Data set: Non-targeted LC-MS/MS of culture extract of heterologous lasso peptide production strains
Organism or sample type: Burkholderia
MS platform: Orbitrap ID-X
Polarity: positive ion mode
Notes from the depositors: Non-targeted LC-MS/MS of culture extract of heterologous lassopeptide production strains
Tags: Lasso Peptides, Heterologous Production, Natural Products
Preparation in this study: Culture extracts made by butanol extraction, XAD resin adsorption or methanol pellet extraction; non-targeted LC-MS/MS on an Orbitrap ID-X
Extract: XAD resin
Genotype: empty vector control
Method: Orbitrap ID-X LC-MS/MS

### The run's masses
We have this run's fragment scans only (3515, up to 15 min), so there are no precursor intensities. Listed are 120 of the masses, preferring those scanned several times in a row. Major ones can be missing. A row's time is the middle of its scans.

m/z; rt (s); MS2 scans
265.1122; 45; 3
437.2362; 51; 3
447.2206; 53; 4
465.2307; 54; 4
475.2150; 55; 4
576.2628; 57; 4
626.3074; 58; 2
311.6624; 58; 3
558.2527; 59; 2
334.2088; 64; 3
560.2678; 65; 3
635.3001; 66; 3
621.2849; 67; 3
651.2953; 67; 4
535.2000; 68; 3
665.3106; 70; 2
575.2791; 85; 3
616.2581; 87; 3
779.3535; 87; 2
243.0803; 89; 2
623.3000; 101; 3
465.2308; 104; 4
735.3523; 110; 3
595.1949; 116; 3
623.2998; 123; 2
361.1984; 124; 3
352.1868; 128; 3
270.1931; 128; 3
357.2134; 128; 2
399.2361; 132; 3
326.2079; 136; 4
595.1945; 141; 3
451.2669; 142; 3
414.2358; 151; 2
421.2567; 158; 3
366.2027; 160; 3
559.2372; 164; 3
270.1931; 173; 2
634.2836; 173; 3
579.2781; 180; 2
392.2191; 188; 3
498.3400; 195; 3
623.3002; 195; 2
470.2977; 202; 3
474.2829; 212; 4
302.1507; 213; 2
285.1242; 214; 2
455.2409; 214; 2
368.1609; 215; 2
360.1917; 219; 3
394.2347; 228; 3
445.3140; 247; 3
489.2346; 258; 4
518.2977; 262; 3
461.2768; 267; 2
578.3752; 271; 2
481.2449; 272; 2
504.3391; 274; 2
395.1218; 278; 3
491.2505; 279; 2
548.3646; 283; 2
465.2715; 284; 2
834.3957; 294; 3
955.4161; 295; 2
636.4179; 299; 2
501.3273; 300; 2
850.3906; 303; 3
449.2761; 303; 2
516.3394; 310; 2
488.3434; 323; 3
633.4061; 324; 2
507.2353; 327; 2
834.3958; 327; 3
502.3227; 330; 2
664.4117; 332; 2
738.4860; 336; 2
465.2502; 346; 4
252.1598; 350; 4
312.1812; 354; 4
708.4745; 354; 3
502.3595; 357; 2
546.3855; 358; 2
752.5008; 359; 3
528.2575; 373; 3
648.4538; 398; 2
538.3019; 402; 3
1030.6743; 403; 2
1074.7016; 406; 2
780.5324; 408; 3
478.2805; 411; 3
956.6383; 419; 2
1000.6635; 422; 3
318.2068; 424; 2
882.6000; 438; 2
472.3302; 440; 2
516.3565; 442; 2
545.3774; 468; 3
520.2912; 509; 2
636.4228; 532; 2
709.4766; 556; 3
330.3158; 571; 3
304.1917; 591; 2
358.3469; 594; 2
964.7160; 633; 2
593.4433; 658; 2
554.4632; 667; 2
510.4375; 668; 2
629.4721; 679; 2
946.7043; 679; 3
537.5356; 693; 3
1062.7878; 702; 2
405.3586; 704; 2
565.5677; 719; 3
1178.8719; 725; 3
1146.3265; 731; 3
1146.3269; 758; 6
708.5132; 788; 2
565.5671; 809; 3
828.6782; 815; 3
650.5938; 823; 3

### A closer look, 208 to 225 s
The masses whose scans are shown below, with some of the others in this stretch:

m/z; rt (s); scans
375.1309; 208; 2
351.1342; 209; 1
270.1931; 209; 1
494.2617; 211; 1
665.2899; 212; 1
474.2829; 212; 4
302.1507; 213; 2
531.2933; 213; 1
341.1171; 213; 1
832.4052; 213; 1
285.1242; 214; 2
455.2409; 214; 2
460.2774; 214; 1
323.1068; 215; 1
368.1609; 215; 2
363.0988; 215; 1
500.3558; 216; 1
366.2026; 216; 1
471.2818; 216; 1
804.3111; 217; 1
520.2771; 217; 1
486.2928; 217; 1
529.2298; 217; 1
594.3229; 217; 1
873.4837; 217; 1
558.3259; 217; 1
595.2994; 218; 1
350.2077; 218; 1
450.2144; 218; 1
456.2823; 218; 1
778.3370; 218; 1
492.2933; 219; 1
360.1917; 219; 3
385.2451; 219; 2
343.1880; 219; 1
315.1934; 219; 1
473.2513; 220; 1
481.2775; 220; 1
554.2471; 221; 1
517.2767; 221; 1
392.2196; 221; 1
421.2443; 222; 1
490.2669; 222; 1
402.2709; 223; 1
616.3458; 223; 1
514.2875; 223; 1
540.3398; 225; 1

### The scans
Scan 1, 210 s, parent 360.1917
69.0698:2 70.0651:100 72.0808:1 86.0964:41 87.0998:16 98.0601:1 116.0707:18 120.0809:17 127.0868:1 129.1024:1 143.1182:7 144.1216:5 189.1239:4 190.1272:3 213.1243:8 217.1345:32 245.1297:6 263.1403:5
Likely formula C19H25N3O4 ([M+H]+, ion C19H26N3O4+).
Structure candidates for C19H25N3O4 [M+H]+, most likely first:
- Pro-Phe-Pro, O=C(NC(Cc1ccccc1)C(=O)N1CCCC1C(=O)O)C1CCCN1 (49%)
- Phe-Pro-Pro, NC(Cc1ccccc1)C(=O)N1CCCC1C(=O)N1CCCC1C(=O)O (6%)
- none of these (45%)
Annotated peaks:
- 70.0651 C4H8N+
- 86.0964 C5H12N+
- 116.0707 C5H10NO2+
- 120.0809 C8H10N+
- 143.1182 C7H15N2O+
- 213.1243 C10H17N2O3+
- 217.1345 C13H17N2O+

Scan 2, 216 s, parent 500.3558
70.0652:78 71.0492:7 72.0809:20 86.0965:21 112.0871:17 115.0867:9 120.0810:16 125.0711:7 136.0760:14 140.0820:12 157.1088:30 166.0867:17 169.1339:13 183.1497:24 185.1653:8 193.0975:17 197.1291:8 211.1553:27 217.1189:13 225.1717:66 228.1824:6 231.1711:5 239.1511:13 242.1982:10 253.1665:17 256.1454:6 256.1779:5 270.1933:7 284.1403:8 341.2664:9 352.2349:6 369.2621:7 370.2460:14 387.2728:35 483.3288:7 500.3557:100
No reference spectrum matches. No formula scored well. Fragments with one fitting formula: 169.1339 C9H17N2O+, 166.0867 C9H12NO2+, 157.1088 C6H13N4O+, 140.0820 C6H10N3O+, 136.0760 C8H10NO+, 125.0711 C6H9N2O+, 120.0810 C8H10N+, 115.0867 C5H11N2O+, 112.0871 C5H10N3+, 86.0965 C5H12N+, 72.0809 C4H10N+, 71.0492 C4H7O+, 70.0652 C4H8N+.

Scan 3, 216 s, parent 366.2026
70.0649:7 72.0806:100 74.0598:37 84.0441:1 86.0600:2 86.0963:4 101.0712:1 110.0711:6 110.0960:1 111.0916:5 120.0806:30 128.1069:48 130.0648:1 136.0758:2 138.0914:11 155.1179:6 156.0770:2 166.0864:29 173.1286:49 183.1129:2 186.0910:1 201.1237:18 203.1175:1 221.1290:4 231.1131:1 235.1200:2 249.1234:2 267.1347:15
Likely formula C18H27N3O5 ([M+H]+, ion C18H28N3O5+). Class: Polypeptides.
Structure candidates for C18H27N3O5 [M+H]+, most likely first:
- Val-Thr-Phe, CC(C)C(N)C(=O)NC(C(=O)NC(Cc1ccccc1)C(=O)O)C(C)O (26%)
- Thr-Val-Phe, CC(C)C(NC(=O)C(N)C(C)O)C(=O)NC(Cc1ccccc1)C(=O)O (8%)
- none of these (66%)
Annotated peaks:
- 70.0649 C4H8N+
- 72.0806 C4H10N+
- 74.0598 C3H8NO+
- 110.0711 C5H8N3+
- 111.0916 C6H11N2+
- 120.0806 C8H10N+
- 128.1069 C7H14NO+
- 138.0914 C8H12NO+
- 155.1179 C8H15N2O+
- 166.0864 C9H12NO2+
- 173.1286 C8H17N2O2+
- 201.1237 C9H17N2O3+
- 267.1347 C13H19N2O4+ (C5H9NO lost)

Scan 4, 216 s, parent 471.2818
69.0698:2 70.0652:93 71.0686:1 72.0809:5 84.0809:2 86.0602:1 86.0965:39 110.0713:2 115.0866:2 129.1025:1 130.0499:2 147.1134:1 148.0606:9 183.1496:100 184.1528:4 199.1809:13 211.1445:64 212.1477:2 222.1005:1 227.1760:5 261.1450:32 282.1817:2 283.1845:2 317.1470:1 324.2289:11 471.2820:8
Likely formula C22H38N4O7 ([M+H]+, ion C22H39N4O7+).
Annotated peaks:
- 70.0652 C4H8N+
- 72.0809 C4H10N+
- 86.0965 C5H12N+
- 148.0606 C5H10NO4+
- 183.1496 C10H19N2O+
- 199.1809 C11H23N2O+
- 211.1445 C11H19N2O2+
- 227.1760 C12H23N2O2+
- 261.1450 C11H21N2O5+
- 324.2289 C17H30N3O3+
- 471.2820 precursor

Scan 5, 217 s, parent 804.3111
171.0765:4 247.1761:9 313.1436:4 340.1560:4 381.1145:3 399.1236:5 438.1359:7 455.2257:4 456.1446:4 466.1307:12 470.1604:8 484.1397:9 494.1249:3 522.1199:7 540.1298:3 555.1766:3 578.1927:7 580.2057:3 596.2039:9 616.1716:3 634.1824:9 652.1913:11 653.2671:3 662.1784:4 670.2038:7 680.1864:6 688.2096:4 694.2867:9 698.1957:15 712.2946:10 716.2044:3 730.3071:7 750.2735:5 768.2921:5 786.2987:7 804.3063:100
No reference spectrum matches. No formula scored well. Mass differences fit H2O to 786.2987. Fragments with one fitting formula: 171.0765 C7H11N2O3+.

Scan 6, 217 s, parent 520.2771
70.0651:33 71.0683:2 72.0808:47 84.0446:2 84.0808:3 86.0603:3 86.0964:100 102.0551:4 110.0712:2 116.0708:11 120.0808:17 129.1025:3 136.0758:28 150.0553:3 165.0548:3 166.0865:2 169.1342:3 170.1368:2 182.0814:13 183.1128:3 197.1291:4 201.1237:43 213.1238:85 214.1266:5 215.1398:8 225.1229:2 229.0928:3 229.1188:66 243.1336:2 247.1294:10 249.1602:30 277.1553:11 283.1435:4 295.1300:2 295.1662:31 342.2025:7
Tentative composition C25H38N5O7+.
Annotated peaks:
- 70.0651 C4H8N+
- 72.0808 C4H10N+
- 86.0964 C5H12N+
- 102.0551 C4H8NO2+
- 116.0708 C5H10NO2+
- 120.0808 C8H10N+
- 136.0758 C8H10NO+
- 182.0814 C9H12NO3+
- 201.1237 C9H17N2O3+
- 213.1238 C10H17N2O3+
- 215.1398 C10H19N2O3+
- 229.1188 C10H17N2O4+
- 247.1294 C10H19N2O5+
- 249.1602 C14H21N2O2+
- 277.1553 C15H21N2O3+
- 283.1435 C17H19N2O2+
- 295.1662 C15H23N2O4+
- 342.2025 C16H28N3O5+

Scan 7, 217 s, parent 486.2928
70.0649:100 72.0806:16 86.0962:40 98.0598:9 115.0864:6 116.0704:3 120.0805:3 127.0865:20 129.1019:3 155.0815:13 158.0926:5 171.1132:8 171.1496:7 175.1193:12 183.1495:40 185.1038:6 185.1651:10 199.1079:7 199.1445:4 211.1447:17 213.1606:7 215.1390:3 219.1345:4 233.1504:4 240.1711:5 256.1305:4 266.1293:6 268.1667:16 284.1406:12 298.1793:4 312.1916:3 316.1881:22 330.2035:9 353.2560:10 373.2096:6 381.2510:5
Likely formula C22H39N5O7 ([M+H]+, ion C22H40N5O7+). Class: Polypeptides. This scan alone may not settle the call.
Annotated peaks:
- 70.0649 C4H8N+
- 72.0806 C4H10N+
- 86.0962 C5H12N+
- 98.0598 C5H8NO+
- 115.0864 C5H11N2O+
- 127.0865 C6H11N2O+
- 155.0815 C7H11N2O2+
- 158.0926 C6H12N3O2+
- 171.1132 C8H15N2O2+
- 171.1496 C9H19N2O+
- 175.1193 C6H15N4O2+
- 183.1495 C10H19N2O+
- 185.1038 C7H13N4O2+
- 185.1651 C10H21N2O+
- 199.1079 C9H15N2O3+
- 211.1447 C11H19N2O2+
- 213.1606 C11H21N2O2+
- 233.1504 C10H21N2O4+
- 240.1711 C12H22N3O2+
- 266.1293 C16H16N3O+
- 298.1793 C19H24NO2+
- 330.2035 C15H28N3O5+

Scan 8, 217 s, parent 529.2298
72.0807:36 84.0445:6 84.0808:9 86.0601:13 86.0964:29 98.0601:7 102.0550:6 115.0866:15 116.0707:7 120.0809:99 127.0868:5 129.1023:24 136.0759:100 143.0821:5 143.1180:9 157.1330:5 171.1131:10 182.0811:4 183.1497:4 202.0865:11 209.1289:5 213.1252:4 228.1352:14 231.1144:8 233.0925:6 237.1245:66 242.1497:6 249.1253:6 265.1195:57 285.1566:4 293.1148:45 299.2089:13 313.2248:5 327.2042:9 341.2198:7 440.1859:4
Tentative composition C26H33N4O8+.
Annotated peaks:
- 72.0807 C4H10N+
- 84.0445 C4H6NO+
- 84.0808 C5H10N+
- 86.0601 C4H8NO+
- 86.0964 C5H12N+
- 98.0601 C5H8NO+
- 102.0550 C4H8NO2+
- 115.0866 C5H11N2O+
- 116.0707 C5H10NO2+
- 120.0809 C8H10N+
- 127.0868 C6H11N2O+
- 129.1023 C6H13N2O+
- 136.0759 C8H10NO+
- 143.0821 C6H11N2O2+
- 143.1180 C7H15N2O+
- 157.1330 C8H17N2O+
- 171.1131 C8H15N2O2+
- 202.0865 C12H12NO2+
- 209.1289 C11H17N2O2+
- 228.1352 C10H18N3O3+
- 233.0925 C12H13N2O3+
- 237.1245 C12H17N2O3+
- 242.1497 C11H20N3O3+
- 285.1566 C12H21N4O4+
- 299.2089 C14H27N4O3+

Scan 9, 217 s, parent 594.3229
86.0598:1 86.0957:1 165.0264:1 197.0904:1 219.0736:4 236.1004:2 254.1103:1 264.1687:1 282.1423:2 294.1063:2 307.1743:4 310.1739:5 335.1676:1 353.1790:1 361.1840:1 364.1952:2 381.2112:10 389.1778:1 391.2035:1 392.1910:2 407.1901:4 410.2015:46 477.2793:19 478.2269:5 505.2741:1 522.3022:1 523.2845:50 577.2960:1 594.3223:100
Tentative composition C25H45N7NaO8+.
Annotated peaks:
- 219.0736 C9H12N2NaO3+
- 236.1004 C9H15N3NaO3+
- 310.1739 C13H25N3NaO4+
- 381.2112 C16H30N4NaO5+
- 410.2015 C16H29N5NaO6+
- 477.2793 C21H38N6NaO5+
- 478.2269 C20H33N5NaO7+
- 523.2845 C22H40N6NaO7+ (C3H5NO lost)
- 594.3223 precursor

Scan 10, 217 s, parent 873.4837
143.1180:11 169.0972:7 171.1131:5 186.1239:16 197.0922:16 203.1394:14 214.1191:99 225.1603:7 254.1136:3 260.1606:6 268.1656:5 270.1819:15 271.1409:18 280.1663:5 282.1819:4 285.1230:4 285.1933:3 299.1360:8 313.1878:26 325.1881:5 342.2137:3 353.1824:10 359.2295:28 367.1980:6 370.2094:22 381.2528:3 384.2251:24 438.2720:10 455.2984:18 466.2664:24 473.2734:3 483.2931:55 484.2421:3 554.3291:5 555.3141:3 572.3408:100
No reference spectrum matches. No formula scored well. Fragments with one fitting formula: 171.1131 C8H15N2O2+, 169.0972 C8H13N2O2+, 143.1180 C7H15N2O+.

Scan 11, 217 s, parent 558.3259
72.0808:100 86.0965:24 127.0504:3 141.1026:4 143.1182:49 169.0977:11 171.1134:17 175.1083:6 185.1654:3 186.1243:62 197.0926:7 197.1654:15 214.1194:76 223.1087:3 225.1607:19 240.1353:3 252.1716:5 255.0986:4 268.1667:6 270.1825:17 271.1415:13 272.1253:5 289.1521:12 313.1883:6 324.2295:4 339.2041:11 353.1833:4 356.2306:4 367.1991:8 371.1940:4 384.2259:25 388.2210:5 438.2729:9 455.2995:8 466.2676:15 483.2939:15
Tentative composition C24H44N7O8+.
Annotated peaks:
- 72.0808 C4H10N+
- 86.0965 C5H12N+
- 143.1182 C7H15N2O+
- 169.0977 C8H13N2O2+
- 171.1134 C8H15N2O2+
- 175.1083 C7H15N2O3+
- 186.1243 C8H16N3O2+
- 197.0926 C9H13N2O3+
- 197.1654 C11H21N2O+
- 214.1194 C9H16N3O3+
- 225.1607 C12H21N2O2+
- 252.1716 C13H22N3O2+
- 271.1415 C13H21NO5+•
- 384.2259 C19H32N2O6+•
- 466.2676 C22H36N5O6+ (C2H8N2O2 lost)
- 483.2939 C22H39N6O6+ (C2H5NO2 lost)

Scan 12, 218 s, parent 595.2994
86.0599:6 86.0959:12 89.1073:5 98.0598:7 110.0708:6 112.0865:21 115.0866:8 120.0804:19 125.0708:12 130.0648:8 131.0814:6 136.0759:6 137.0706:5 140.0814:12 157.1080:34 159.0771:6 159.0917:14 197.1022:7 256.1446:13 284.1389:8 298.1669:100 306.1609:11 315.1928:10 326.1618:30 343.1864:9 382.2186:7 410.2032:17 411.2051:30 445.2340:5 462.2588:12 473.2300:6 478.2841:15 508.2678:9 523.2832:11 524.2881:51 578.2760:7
Tentative composition C29H39N8O6+.
Annotated peaks:
- 86.0599 C4H8NO+
- 86.0959 C5H12N+
- 89.1073 C4H13N2+
- 98.0598 C5H8NO+
- 110.0708 C5H8N3+
- 112.0865 C5H10N3+
- 115.0866 C5H11N2O+
- 120.0804 C8H10N+
- 125.0708 C6H9N2O+
- 130.0648 C9H8N+
- 131.0814 C5H11N2O2+
- 136.0759 C8H10NO+
- 137.0706 C7H9N2O+
- 140.0814 C6H10N3O+
- 157.1080 C6H13N4O+
- 159.0771 C6H11N2O3+
- 159.0917 C10H11N2+
- 197.1022 C7H17O6+
- 256.1446 C15H18N3O+
- 284.1389 C16H18N3O2+
- 298.1669 C16H20N5O+
- 306.1609 C19H20N3O+
- 326.1618 C17H20N5O2+
- 343.1864 C16H27N2O6+
- 382.2186 C16H28N7O4+
- 410.2032 C18H28N5O6+
- 473.2300 C26H29N6O3+
- 508.2678 C26H34N7O4+ (C3H5NO2 lost)
- 524.2881 C28H38N5O5+ (CHN3O lost)

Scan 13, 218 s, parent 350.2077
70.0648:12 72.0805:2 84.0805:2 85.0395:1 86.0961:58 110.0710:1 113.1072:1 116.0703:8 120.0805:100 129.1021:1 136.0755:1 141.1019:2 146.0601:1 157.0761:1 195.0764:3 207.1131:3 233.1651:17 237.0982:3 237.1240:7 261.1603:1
[M+H]+ of C18H27N3O4; a weak lead is Phe-Ile-Ala, CCC(C)C(NC(=O)C(N)Cc1ccccc1)C(=O)NC(C)C(=O)O or something close to it. Class: Polypeptides.
Structure candidates for C18H27N3O4 [M+H]+, most likely first:
- Phe-Ile-Ala, CCC(C)C(NC(=O)C(N)Cc1ccccc1)C(=O)NC(C)C(=O)O (6%)
- Leu-Phe-Ala, CC(C)CC(N)C(=O)NC(Cc1ccccc1)C(=O)NC(C)C(=O)O (6%)
- Ile-Phe-Ala, CCC(C)C(N)C(=O)NC(Cc1ccccc1)C(=O)NC(C)C(=O)O (4%)
- Phe-Ala-Ile, CCC(C)C(NC(=O)C(C)NC(=O)C(N)Cc1ccccc1)C(=O)O (3%)
- none of these (81%)
Annotated peaks:
- 70.0648 C4H8N+
- 86.0961 C5H12N+
- 116.0703 C5H10NO2+
- 120.0805 C8H10N+
- 233.1651 C14H21N2O+
- 237.1240 C12H17N2O3+

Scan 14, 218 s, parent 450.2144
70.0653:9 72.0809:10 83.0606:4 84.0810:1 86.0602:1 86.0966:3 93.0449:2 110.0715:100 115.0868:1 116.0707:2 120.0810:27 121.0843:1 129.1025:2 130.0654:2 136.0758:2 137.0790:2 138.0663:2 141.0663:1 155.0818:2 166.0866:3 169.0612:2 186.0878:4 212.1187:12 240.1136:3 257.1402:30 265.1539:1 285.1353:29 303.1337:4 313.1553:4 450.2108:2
Likely formula C24H27N5O4 ([M+H]+, ion C24H28N5O4+). Class: Polypeptides.
Structure candidates for C24H27N5O4 [M+H]+, most likely first:
- NC(Cc1cnc[nH]1)C(=O)NC(Cc1ccccc1)C(=O)NC(Cc1ccccc1)C(=O)O (50%)
- NC(Cc1ccccc1)C(=O)NC(Cc1cnc[nH]1)C(=O)NC(Cc1ccccc1)C(=O)O (7%)
- none of these (43%)
Annotated peaks:
- 70.0653 C4H8N+
- 72.0809 C4H10N+
- 110.0715 C5H8N3+
- 120.0810 C8H10N+
- 212.1187 C13H14N3+
- 257.1402 C14H17N4O+
- 285.1353 C15H17N4O2+
- 303.1337 C16H19N2O4+
- 313.1553 C18H21N2O3+
- 450.2108 precursor

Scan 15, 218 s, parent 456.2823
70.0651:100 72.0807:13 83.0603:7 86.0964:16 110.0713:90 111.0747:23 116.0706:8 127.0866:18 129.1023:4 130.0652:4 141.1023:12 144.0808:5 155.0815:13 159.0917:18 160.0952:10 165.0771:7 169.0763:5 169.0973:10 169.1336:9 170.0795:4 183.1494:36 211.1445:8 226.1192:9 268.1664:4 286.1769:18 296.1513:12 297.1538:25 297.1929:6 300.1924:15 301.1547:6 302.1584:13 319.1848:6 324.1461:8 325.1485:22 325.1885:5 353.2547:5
Tentative composition C21H38N5O6+.
Annotated peaks:
- 70.0651 C4H8N+
- 72.0807 C4H10N+
- 83.0603 C4H7N2+
- 86.0964 C5H12N+
- 110.0713 C5H8N3+
- 116.0706 C5H10NO2+
- 127.0866 C6H11N2O+
- 129.1023 C6H13N2O+
- 130.0652 C9H8N+
- 141.1023 C7H13N2O+
- 144.0808 C10H10N+
- 155.0815 C7H11N2O2+
- 159.0917 C10H11N2+
- 165.0771 C7H9N4O+
- 169.0763 C11H9N2+
- 169.0973 C8H13N2O2+
- 169.1336 C9H17N2O+
- 183.1494 C10H19N2O+
- 211.1445 C11H19N2O2+
- 226.1192 C10H16N3O3+
- 268.1664 C13H22N3O3+
- 286.1769 C13H24N3O4+
- 296.1513 C18H20N2O2+•
- 297.1929 C14H25N4O3+
- 300.1924 C14H26N3O4+
- 302.1584 C12H22N4O5+•
- 353.2547 C18H33N4O3+

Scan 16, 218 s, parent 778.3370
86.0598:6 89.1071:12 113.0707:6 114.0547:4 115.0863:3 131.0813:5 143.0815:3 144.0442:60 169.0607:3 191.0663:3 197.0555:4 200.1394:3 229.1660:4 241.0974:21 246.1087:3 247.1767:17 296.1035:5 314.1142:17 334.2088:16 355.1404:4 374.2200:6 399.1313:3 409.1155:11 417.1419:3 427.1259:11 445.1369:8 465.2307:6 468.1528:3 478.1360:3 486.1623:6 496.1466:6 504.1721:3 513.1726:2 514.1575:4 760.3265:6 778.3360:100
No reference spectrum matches. No formula scored well. Fragments with one fitting formula: 169.0607 C7H9N2O3+, 143.0815 C6H11N2O2+, 131.0813 C5H11N2O2+, 115.0863 C5H11N2O+, 114.0547 C5H8NO2+, 113.0707 C5H9N2O+, 89.1071 C4H13N2+, 86.0598 C4H8NO+.

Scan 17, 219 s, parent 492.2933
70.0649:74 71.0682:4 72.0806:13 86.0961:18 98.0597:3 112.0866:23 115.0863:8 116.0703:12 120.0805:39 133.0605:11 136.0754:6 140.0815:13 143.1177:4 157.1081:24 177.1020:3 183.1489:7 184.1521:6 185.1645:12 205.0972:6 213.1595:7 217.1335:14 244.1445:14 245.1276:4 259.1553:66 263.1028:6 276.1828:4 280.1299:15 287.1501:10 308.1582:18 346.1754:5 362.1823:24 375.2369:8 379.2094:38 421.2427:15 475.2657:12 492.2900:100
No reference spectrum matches. No formula scored well. Mass differences fit NH3 to 475.2657. Fragments with one fitting formula: 157.1081 C6H13N4O+, 140.0815 C6H10N3O+, 136.0754 C8H10NO+, 120.0805 C8H10N+, 116.0703 C5H10NO2+, 115.0863 C5H11N2O+, 112.0866 C5H10N3+, 86.0961 C5H12N+, 72.0806 C4H10N+, 70.0649 C4H8N+.

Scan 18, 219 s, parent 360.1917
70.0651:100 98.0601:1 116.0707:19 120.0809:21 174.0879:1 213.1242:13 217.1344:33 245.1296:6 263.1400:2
[M+H]+ of C19H25N3O4; probably Phe-Pro-Pro, NC(Cc1ccccc1)C(=O)N1CCCC1C(=O)N1CCCC1C(=O)O or a near isomer. Class: Polypeptides.
Annotated peaks:
- 70.0651 C4H8N+
- 116.0707 C5H10NO2+
- 120.0809 C8H10N+
- 213.1242 C10H17N2O3+
- 217.1344 C13H17N2O+
- 245.1296 C14H17N2O2+

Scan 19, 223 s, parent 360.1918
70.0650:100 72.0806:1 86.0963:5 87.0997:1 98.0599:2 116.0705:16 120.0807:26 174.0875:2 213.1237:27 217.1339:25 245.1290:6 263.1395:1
[M+H]+ of C19H25N3O4; probably Phe-Pro-Pro, NC(Cc1ccccc1)C(=O)N1CCCC1C(=O)N1CCCC1C(=O)O or a near isomer. Class: Polypeptides.
Annotated peaks:
- 70.0650 C4H8N+
- 86.0963 C5H12N+
- 116.0705 C5H10NO2+
- 120.0807 C8H10N+
- 213.1237 C10H17N2O3+
- 217.1339 C13H17N2O+
- 245.1290 C14H17N2O2+

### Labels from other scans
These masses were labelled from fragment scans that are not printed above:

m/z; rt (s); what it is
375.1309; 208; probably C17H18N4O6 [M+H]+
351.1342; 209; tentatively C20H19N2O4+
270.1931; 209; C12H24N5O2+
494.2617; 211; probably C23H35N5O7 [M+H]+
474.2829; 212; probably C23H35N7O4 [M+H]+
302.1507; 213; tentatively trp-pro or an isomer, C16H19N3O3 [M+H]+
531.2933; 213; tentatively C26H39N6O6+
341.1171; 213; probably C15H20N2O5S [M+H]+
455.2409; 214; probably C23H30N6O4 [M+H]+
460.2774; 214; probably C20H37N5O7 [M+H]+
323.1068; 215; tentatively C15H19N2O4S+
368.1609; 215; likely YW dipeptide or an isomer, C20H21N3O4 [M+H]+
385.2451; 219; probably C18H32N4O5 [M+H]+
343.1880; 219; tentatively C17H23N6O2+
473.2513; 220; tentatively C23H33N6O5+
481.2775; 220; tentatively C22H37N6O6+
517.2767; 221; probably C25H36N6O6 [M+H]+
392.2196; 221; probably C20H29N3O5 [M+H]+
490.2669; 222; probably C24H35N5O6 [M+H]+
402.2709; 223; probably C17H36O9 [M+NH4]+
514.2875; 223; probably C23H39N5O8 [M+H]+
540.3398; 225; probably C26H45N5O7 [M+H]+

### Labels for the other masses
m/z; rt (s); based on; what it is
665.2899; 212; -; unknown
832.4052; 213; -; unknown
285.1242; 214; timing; probably [M+H-NH3]+ of the molecule that gives 302.1507 (tentatively trp-pro or an isomer)
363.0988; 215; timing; probably [M+Na]+ of the molecule that gives 341.1171 (C15H20N2O5S)
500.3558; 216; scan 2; unknown
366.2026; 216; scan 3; probably C18H27N3O5 [M+H]+
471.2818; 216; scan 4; probably C22H38N4O7 [M+H]+
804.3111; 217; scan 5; unknown
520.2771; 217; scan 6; tentatively C25H38N5O7+
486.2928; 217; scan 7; probably C22H39N5O7 [M+H]+
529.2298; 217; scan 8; tentatively C26H33N4O8+
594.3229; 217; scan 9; tentatively C25H45N7NaO8+
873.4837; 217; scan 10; unknown
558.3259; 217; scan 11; tentatively C24H44N7O8+
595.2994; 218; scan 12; tentatively C29H39N8O6+
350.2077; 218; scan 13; tentatively Phe-Ile-Ala or an isomer, C18H27N3O4 [M+H]+
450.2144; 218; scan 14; probably C24H27N5O4 [M+H]+
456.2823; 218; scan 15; tentatively C21H38N5O6+
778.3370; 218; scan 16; unknown
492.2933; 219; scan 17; unknown
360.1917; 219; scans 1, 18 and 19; likely Phe-Pro-Pro or an isomer, C19H25N3O4 [M+H]+
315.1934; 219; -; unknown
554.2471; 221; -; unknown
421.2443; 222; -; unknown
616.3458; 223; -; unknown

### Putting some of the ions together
- At 213 s, 2 masses probably come from one molecule, tentatively trp-pro or an isomer (C16H19N3O3): 302.1507 [M+H]+ and 285.1242 [M+H-NH3]+.
- At 213 s, 2 masses probably come from one molecule, C15H20N2O5S: 341.1171 [M+H]+ and 363.0988 [M+Na]+.